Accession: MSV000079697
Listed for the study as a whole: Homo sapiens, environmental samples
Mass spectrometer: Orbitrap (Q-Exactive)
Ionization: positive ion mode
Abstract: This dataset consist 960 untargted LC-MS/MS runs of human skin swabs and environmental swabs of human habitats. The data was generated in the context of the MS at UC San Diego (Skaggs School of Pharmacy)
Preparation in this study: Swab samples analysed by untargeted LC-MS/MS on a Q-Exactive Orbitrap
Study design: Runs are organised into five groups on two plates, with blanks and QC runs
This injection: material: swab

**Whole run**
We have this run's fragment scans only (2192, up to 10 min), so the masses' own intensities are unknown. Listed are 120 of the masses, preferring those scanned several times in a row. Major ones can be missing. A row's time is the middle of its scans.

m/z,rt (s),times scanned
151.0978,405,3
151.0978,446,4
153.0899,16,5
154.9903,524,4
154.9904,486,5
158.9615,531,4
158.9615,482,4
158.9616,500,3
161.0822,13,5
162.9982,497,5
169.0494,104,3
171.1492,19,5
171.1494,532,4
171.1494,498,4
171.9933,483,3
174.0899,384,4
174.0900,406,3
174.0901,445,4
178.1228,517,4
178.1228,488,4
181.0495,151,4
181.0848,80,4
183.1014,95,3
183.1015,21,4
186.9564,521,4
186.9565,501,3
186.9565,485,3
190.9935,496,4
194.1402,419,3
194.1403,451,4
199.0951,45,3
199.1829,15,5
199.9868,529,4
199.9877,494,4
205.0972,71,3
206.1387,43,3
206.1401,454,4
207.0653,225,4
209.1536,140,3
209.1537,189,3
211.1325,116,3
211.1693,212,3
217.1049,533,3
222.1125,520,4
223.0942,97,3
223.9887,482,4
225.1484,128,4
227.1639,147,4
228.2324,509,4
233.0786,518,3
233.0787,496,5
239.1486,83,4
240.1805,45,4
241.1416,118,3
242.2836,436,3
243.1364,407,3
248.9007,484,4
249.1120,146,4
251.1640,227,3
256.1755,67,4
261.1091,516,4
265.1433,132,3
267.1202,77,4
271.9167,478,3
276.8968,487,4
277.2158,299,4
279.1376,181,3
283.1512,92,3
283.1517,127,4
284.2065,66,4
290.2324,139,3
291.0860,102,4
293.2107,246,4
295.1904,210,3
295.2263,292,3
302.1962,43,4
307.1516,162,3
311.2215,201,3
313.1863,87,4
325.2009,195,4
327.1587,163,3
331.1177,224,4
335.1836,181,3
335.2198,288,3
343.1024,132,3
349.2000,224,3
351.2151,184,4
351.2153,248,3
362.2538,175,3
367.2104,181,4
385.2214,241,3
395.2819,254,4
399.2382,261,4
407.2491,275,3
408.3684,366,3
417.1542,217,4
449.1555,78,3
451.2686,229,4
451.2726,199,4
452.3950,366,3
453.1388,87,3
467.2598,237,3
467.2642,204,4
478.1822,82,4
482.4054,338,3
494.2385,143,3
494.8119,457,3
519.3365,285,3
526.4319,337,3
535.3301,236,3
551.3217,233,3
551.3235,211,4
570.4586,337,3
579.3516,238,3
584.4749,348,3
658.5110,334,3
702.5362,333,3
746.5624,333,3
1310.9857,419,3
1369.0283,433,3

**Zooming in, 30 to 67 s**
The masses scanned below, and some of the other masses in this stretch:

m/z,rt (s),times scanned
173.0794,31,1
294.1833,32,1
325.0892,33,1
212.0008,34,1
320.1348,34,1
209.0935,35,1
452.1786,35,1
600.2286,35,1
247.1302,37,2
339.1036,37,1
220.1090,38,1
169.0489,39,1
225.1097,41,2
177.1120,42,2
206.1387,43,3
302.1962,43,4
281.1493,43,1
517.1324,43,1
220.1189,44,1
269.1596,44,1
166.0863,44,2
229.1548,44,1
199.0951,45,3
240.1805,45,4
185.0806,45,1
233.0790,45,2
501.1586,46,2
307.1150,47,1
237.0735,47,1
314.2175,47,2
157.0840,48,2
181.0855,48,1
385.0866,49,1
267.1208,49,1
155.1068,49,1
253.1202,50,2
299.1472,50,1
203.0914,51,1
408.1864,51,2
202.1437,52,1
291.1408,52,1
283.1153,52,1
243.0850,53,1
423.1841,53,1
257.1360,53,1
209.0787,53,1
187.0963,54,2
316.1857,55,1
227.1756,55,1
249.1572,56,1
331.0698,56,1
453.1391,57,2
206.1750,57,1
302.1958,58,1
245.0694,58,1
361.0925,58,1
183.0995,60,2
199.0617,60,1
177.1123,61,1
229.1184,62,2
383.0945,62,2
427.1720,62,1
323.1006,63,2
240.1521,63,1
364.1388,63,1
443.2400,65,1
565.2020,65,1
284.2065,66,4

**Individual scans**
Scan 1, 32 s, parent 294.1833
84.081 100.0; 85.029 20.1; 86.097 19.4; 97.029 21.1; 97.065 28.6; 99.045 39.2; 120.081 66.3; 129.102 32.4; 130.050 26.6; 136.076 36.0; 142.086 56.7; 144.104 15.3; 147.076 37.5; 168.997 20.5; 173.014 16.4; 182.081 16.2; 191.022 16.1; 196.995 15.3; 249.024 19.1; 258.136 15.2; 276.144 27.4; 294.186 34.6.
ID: By mass alone: 147.076 C5H11N2O3+, 142.086 C7H12NO2+, 136.076 C8H10NO+, 130.050 C5H8NO3+, 129.102 C6H13N2O+, 120.081 C8H10N+, 99.045 C5H7O2+, 97.065 C6H9O+, 97.029 C5H5O2+, 86.097 C5H12N+, 85.029 C4H5O2+, 84.081 C5H10N+.

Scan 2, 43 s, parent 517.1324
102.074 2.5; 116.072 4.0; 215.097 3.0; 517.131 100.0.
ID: Ion formula probably C20H30KO13+. This ion alone may not settle the call.

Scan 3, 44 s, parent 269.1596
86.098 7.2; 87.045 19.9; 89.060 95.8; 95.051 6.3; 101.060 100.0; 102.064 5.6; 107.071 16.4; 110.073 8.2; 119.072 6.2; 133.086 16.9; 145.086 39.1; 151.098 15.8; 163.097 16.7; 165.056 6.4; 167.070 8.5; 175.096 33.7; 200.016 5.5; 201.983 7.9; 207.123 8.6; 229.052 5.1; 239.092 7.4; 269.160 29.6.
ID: Likely formula C11H24O7 ([M+H]+, ion C11H25O7+).
Possible structures for C11H24O7 [M+H]+ (probability):
- 9% OCCOCCOCCOCC(O)COCCO (in silico)
- 7% 1,3-bis[2-(2-hydroxyethoxy)ethoxy]propan-2-ol, OCCOCCOCC(O)COCCOCCO
- 84% other
Annotated peaks:
- m/z 269.160 C11H25O7+ (precursor)
- m/z 207.123 C9H19O5+ (loss of C2H6O2)
- m/z 175.096 C8H15O4+
- m/z 167.070 C9H11O3+
- m/z 163.097 C7H15O4+
- m/z 145.086 C7H13O3+
- m/z 133.086 C6H13O3+
- m/z 107.071 C4H11O3+
- m/z 101.060 C5H9O2+
- m/z 89.060 C4H9O2+
- m/z 87.045 C4H7O2+

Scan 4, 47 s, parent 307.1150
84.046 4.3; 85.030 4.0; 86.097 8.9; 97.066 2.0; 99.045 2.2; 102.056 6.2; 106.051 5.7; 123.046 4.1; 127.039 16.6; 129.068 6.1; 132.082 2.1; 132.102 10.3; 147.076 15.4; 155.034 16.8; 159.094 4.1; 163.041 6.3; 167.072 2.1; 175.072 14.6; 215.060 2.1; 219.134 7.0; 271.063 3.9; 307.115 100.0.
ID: Appears at about the same time as scan 3, and together they fit one molecule, C11H24O7, as [M+H]+ there and [M+K]+ here. From this scan alone: By mass alone: 147.076 C5H11N2O3+, 132.102 C6H14NO2+, 127.039 C6H7O3+, 86.097 C5H12N+.

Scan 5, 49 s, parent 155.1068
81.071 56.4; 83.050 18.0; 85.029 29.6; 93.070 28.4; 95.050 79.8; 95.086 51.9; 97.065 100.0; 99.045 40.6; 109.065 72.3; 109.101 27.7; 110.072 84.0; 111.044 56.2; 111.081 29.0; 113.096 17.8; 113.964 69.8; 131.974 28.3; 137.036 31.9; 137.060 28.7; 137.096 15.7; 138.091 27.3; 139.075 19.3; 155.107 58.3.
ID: Likely formula C9H14O2 ([M+H]+, ion C9H15O2+).
Annotated peaks:
- m/z 155.107 C9H15O2+ (precursor)
- m/z 139.075 C8H11O2+ (loss of CH4)
- m/z 137.096 C9H13O+ (loss of H2O)
- m/z 113.096 C7H13O+ (loss of C2H2O)
- m/z 111.081 C7H11O+ (loss of C2H4O)
- m/z 111.044 C6H7O2+ (loss of C3H8)
- m/z 109.101 C8H13+ (loss of CH2O2)
- m/z 109.065 C7H9O+ (loss of C2H6O)
- m/z 99.045 C5H7O2+ (loss of C4H8)
- m/z 97.065 C6H9O+ (loss of C3H6O)
- m/z 95.086 C7H11+ (loss of C2H4O2)
- m/z 95.050 C6H7O+ (loss of C3H8O)
- m/z 93.070 C7H9+ (loss of C2H6O2)
- m/z 85.029 C4H5O2+ (loss of C5H10)
- m/z 83.050 C5H7O+ (loss of C4H8O)
- m/z 81.071 C6H9+ (loss of C3H6O2)

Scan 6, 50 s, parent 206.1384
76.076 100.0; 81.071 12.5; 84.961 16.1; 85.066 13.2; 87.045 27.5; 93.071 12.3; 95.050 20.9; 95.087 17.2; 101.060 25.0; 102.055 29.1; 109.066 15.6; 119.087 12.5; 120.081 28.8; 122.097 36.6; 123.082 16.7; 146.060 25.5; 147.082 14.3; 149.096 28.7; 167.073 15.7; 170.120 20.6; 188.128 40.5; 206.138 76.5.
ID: Tentatively Dexpanthenol, CC(C)(CO)C(O)C(=O)NCCCO (C9H19NO4, [M+H]+).

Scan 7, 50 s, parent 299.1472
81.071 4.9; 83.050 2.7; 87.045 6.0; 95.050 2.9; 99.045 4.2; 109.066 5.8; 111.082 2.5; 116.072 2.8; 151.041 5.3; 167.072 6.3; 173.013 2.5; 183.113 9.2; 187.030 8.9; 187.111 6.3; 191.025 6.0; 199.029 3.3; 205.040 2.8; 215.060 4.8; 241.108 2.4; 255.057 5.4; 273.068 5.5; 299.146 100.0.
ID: Ion formula probably C13H24NaO6+. This scan alone may not settle the call.

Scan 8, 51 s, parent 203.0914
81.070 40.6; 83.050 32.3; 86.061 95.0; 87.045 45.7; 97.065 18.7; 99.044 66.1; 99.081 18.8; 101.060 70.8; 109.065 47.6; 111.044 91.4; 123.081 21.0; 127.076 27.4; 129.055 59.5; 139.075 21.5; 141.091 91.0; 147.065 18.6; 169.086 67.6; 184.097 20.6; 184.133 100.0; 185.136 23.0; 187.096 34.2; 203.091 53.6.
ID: Mass differences fit CH2O2 + H2O to 139.075. By mass alone: 141.091 C8H13O2+, 129.055 C6H9O3+, 127.076 C7H11O2+, 111.044 C6H7O2+, 109.065 C7H9O+, 101.060 C5H9O2+, 99.081 C6H11O+, 99.044 C5H7O2+, 97.065 C6H9O+, 87.045 C4H7O2+, 86.061 C4H8NO+, 83.050 C5H7O+, 81.070 C6H9+.

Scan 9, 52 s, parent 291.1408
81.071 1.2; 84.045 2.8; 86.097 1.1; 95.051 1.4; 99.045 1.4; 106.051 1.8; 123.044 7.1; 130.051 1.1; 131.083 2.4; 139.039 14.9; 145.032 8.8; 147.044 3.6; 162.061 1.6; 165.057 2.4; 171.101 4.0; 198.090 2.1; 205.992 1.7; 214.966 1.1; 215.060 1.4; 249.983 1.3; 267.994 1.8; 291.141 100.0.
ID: Likely formula C11H24O7 ([M+Na]+, ion C11H24NaO7+). This ion alone may not settle the call.
Annotated peaks:
- m/z 291.141 C11H24NaO7+ (precursor)
- m/z 171.101 C9H15O3+
- m/z 139.039 C7H7O3+
- m/z 123.044 C7H7O2+

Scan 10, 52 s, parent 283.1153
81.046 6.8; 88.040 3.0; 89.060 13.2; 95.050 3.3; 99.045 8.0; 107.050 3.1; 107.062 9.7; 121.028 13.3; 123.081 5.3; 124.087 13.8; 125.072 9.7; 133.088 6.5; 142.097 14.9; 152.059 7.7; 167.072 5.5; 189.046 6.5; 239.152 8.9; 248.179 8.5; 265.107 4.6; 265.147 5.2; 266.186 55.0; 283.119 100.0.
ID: Mass differences fit C2H8NO4P to 142.097. By mass alone: 142.097 C6H12N3O+, 124.087 C6H10N3+, 89.060 C4H9O2+.

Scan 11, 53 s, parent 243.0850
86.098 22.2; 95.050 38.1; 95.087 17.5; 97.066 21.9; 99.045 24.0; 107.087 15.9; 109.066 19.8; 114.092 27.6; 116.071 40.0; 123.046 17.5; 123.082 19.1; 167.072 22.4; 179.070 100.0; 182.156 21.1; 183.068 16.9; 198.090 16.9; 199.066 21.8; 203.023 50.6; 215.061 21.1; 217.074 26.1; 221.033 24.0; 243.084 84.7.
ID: By mass alone: 99.045 C5H7O2+, 95.050 C6H7O+.

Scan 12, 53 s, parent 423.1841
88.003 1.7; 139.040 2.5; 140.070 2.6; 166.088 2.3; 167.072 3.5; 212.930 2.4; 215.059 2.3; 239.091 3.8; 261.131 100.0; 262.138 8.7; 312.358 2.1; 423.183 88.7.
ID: Likely formula C16H32O11 ([M+Na]+, ion C16H32NaO11+). This scan alone may not settle the call.
Annotated peaks:
- m/z 423.183 C16H32NaO11+ (precursor)
- m/z 261.131 C10H22NaO6+

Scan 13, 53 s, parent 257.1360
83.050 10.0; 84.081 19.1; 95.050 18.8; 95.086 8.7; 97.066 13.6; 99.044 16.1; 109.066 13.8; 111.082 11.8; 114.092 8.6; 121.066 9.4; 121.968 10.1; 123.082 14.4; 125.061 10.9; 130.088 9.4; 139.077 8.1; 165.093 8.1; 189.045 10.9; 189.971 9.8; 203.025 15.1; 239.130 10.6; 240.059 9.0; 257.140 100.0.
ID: By mass alone: 84.081 C5H10N+.

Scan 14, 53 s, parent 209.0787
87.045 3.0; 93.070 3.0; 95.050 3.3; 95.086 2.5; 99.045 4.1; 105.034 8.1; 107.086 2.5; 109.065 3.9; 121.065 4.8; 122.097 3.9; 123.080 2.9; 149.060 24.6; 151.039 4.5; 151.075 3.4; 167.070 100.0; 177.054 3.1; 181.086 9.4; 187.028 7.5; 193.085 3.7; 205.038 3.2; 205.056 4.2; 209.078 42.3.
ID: Ion formula probably C9H14NaO4+. This scan alone may not settle the call.
Annotated peaks:
- m/z 209.078 C9H14NaO4+ (precursor)
- m/z 167.070 C9H11O3+
- m/z 149.060 C9H9O2+
- m/z 121.065 C8H9O+
- m/z 105.034 C7H5O+
- m/z 99.045 C5H7O2+

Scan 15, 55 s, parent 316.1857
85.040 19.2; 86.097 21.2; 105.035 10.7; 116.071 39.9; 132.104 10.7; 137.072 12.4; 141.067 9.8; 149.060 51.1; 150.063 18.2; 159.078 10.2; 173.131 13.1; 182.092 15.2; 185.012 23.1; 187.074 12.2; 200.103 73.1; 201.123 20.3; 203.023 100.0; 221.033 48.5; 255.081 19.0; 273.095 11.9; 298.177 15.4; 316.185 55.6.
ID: Mass differences fit H2O to 298.177. By mass alone: 116.071 C5H10NO2+, 86.097 C5H12N+, 85.040 C3H5N2O+.

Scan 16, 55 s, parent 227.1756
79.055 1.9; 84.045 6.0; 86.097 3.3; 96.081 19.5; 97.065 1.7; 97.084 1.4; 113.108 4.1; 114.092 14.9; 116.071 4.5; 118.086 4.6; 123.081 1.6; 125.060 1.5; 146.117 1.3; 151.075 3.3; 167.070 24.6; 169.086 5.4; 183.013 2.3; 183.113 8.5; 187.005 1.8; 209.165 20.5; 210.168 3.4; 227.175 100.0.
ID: Ion formula C12H23N2O2+; adduct and structure open. This scan alone may not settle the call.
Annotated peaks:
- m/z 227.175 C12H23N2O2+ (precursor)
- m/z 209.165 C12H21N2O+ (loss of H2O)
- m/z 183.113 C9H15N2O2+ (loss of C3H8)
- m/z 146.117 C7H16NO2+ (loss of C5H7N)
- m/z 125.060 C7H9O2+
- m/z 118.086 C5H12NO2+
- m/z 116.071 C5H10NO2+
- m/z 114.092 C6H12NO+
- m/z 113.108 C6H13N2+
- m/z 97.065 C6H9O+
- m/z 96.081 C6H10N+
- m/z 86.097 C5H12N+
- m/z 84.045 C4H6NO+
- m/z 79.055 C6H7+

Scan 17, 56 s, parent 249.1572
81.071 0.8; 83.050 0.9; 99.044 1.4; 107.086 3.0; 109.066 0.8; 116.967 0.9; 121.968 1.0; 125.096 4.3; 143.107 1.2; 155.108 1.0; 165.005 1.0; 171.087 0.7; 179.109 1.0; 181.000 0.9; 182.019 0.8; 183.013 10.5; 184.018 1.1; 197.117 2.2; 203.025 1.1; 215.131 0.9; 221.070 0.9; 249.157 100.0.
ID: Ion formula C12H22N2NaO2+; adduct and structure open. This scan alone may not settle the call.

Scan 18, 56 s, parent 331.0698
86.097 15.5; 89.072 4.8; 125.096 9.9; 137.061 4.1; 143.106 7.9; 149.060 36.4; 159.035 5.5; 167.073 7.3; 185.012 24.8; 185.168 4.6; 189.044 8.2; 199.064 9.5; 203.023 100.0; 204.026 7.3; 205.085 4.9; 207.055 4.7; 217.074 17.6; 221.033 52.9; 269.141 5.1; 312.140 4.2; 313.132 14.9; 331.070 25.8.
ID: Mass differences fit C6H10O4 to 185.012. By mass alone: 86.097 C5H12N+.

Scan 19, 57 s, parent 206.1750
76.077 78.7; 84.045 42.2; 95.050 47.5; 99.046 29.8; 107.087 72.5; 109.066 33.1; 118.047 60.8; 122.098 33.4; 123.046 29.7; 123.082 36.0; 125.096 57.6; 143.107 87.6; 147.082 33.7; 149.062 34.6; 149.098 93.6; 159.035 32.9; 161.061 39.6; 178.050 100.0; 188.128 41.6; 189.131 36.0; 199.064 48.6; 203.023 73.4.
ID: Ion formula probably C10H24NO3+. Some main peaks are unassigned, so the spectrum may be mixed.

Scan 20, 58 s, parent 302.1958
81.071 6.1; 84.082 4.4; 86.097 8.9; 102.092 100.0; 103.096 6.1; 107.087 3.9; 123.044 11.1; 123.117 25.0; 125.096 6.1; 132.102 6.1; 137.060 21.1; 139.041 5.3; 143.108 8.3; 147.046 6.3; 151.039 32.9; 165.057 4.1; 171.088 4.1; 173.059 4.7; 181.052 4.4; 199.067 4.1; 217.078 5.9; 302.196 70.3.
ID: Tentatively CC1(C)CC(OC(=O)CCC(=O)O)CC(C)(C)N1CCO (C15H27NO5, [M+H]+).
Possible structures for C15H27NO5 [M+H]+ (probability):
- 69% CC1(C)CC(OC(=O)CCC(=O)O)CC(C)(C)N1CCO
- 31% other
Annotated peaks:
- m/z 302.196 C15H28NO5+ (precursor)
- m/z 151.039 C8H7O3+
- m/z 137.060 C8H9O2+
- m/z 132.102 C6H14NO2+
- m/z 123.117 C9H15+
- m/z 123.044 C7H7O2+
- m/z 102.092 C5H12NO+
- m/z 86.097 C5H12N+
- m/z 81.071 C6H9+

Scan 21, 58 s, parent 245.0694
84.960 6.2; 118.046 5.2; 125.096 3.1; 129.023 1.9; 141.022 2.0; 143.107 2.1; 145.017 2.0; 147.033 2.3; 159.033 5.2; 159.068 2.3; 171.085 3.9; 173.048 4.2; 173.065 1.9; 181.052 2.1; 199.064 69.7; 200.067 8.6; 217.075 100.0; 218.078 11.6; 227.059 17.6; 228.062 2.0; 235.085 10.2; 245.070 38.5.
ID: Likely metal adduct ion.

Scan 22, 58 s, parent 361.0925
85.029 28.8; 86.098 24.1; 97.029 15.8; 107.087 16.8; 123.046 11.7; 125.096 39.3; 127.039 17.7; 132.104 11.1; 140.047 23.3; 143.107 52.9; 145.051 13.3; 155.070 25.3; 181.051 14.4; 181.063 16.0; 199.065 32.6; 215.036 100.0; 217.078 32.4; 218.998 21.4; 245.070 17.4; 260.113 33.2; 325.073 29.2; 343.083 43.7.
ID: Mass differences fit H2O to 343.083, 2 H2O to 325.073. By mass alone: 155.070 C8H11O3+, 145.051 C7H5N4+, 143.107 C8H15O2+, 127.039 C6H7O3+, 97.029 C5H5O2+, 85.029 C4H5O2+.

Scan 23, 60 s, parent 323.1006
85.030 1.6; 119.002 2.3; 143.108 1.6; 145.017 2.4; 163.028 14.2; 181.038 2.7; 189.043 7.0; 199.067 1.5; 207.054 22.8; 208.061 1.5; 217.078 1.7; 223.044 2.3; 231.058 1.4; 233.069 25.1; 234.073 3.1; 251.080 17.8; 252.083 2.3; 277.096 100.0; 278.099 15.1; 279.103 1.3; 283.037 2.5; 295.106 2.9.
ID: Likely metal adduct ion.

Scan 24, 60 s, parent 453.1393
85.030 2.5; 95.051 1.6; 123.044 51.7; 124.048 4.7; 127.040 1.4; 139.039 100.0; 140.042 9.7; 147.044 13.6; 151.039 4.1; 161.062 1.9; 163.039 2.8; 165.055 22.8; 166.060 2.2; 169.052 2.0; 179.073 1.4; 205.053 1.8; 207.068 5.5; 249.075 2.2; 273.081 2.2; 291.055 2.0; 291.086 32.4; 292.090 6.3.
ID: Tentatively Catechin 7-O-glucopyranoside, OCC1OC(Oc2cc(O)c3c(c2)OC(c2ccc(O)c(O)c2)C(O)C3)C(O)C(O)C1O or a related isomer (C21H24O11, [M+H]+). Likely class: Flavonoids.
Annotated peaks:
- m/z 291.086 C15H15O6+
- m/z 165.055 C9H9O3+
- m/z 151.039 C8H7O3+
- m/z 147.044 C9H7O2+
- m/z 139.039 C7H7O3+
- m/z 123.044 C7H7O2+

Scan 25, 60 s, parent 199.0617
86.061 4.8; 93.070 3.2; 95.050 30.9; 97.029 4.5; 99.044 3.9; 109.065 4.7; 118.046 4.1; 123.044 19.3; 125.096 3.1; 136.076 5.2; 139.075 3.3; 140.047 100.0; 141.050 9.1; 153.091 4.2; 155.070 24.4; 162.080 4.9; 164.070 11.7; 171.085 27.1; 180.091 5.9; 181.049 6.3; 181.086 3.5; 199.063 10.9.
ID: By mass alone: 155.070 C8H11O3+, 136.076 C8H10NO+, 123.044 C7H7O2+, 95.050 C6H7O+.

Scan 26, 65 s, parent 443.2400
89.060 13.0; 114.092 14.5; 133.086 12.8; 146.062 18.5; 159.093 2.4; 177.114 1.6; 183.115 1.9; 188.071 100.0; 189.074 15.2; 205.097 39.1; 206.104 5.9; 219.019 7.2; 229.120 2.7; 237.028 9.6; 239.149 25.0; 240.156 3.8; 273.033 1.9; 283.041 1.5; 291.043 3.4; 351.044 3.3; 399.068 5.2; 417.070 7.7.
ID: By mass alone: 133.086 C6H13O3+, 114.092 C6H12NO+, 89.060 C4H9O2+.

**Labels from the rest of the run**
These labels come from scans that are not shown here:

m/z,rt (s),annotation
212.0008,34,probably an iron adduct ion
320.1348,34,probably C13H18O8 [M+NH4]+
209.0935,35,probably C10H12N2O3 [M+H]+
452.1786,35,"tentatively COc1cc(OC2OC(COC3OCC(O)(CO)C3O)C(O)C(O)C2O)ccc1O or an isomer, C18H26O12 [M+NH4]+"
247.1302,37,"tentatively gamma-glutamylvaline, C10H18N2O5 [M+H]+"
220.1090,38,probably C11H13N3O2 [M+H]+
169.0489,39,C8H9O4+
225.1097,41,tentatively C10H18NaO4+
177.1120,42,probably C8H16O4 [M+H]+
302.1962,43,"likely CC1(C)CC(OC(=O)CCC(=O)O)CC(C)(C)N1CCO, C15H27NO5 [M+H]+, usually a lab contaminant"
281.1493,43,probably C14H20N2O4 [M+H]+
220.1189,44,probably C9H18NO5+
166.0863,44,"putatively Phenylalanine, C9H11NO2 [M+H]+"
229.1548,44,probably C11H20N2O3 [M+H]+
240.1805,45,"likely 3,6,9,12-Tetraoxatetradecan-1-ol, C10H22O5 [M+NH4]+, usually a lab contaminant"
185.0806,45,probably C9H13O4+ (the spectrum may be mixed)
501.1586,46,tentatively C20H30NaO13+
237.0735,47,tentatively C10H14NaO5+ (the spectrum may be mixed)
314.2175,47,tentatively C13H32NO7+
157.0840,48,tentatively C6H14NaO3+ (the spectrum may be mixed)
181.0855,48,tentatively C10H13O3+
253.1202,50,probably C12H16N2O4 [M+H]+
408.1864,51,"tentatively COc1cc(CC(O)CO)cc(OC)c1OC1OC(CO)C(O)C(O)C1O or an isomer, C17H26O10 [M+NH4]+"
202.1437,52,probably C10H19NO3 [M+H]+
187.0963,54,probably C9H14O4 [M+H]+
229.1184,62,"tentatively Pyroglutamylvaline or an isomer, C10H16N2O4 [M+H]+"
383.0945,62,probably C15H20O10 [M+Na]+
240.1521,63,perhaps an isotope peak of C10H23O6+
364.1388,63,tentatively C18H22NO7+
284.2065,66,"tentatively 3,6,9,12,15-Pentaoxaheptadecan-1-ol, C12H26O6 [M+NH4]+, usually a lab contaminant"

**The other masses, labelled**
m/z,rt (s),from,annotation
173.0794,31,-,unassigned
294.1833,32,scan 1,unassigned
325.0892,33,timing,probably [M+Na]+ of the molecule that gives 320.1348 (C13H18O8)
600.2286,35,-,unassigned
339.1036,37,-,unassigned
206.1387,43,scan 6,"tentatively Dexpanthenol, C9H19NO4 [M+H]+"
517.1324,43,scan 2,tentatively C20H30KO13+
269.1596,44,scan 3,probably C11H24O7 [M+H]+
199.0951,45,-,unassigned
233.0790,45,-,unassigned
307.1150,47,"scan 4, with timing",probably [M+K]+ of the molecule that gives 269.1596 (C11H24O7)
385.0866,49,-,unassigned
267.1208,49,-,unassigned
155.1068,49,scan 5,probably C9H14O2 [M+H]+
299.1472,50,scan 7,tentatively C13H24NaO6+
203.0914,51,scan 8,unassigned
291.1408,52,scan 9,probably C11H24O7 [M+Na]+
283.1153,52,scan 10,unassigned
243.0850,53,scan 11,unassigned
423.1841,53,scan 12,probably C16H32O11 [M+Na]+
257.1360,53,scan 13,unassigned
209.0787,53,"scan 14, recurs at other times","tentatively C9H14NaO4+ (perhaps background, or a peak's tail)"
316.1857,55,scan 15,unassigned
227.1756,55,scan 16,probably C12H23N2O2+
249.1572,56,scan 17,probably C12H22N2NaO2+
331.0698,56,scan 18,unassigned
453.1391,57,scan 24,"tentatively Catechin 7-O-glucopyranoside or an isomer, C21H24O11 [M+H]+"
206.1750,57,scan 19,tentatively C10H24NO3+ (the spectrum may be mixed)
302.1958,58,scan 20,"tentatively CC1(C)CC(OC(=O)CCC(=O)O)CC(C)(C)N1CCO, C15H27NO5 [M+H]+, usually a lab contaminant"
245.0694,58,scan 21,probably a metal adduct ion
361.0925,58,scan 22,unassigned
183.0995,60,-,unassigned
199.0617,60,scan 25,unassigned
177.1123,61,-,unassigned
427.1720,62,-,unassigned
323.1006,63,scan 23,probably a metal adduct ion
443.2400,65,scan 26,unassigned
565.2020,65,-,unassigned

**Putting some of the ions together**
- At 34 s, 2 masses probably come from one molecule, C13H18O8: 320.1348 [M+NH4]+ and 325.0892 [M+Na]+.
- At 44 s, 2 masses probably come from one molecule, C11H24O7: 269.1596 [M+H]+ and 307.1150 [M+K]+.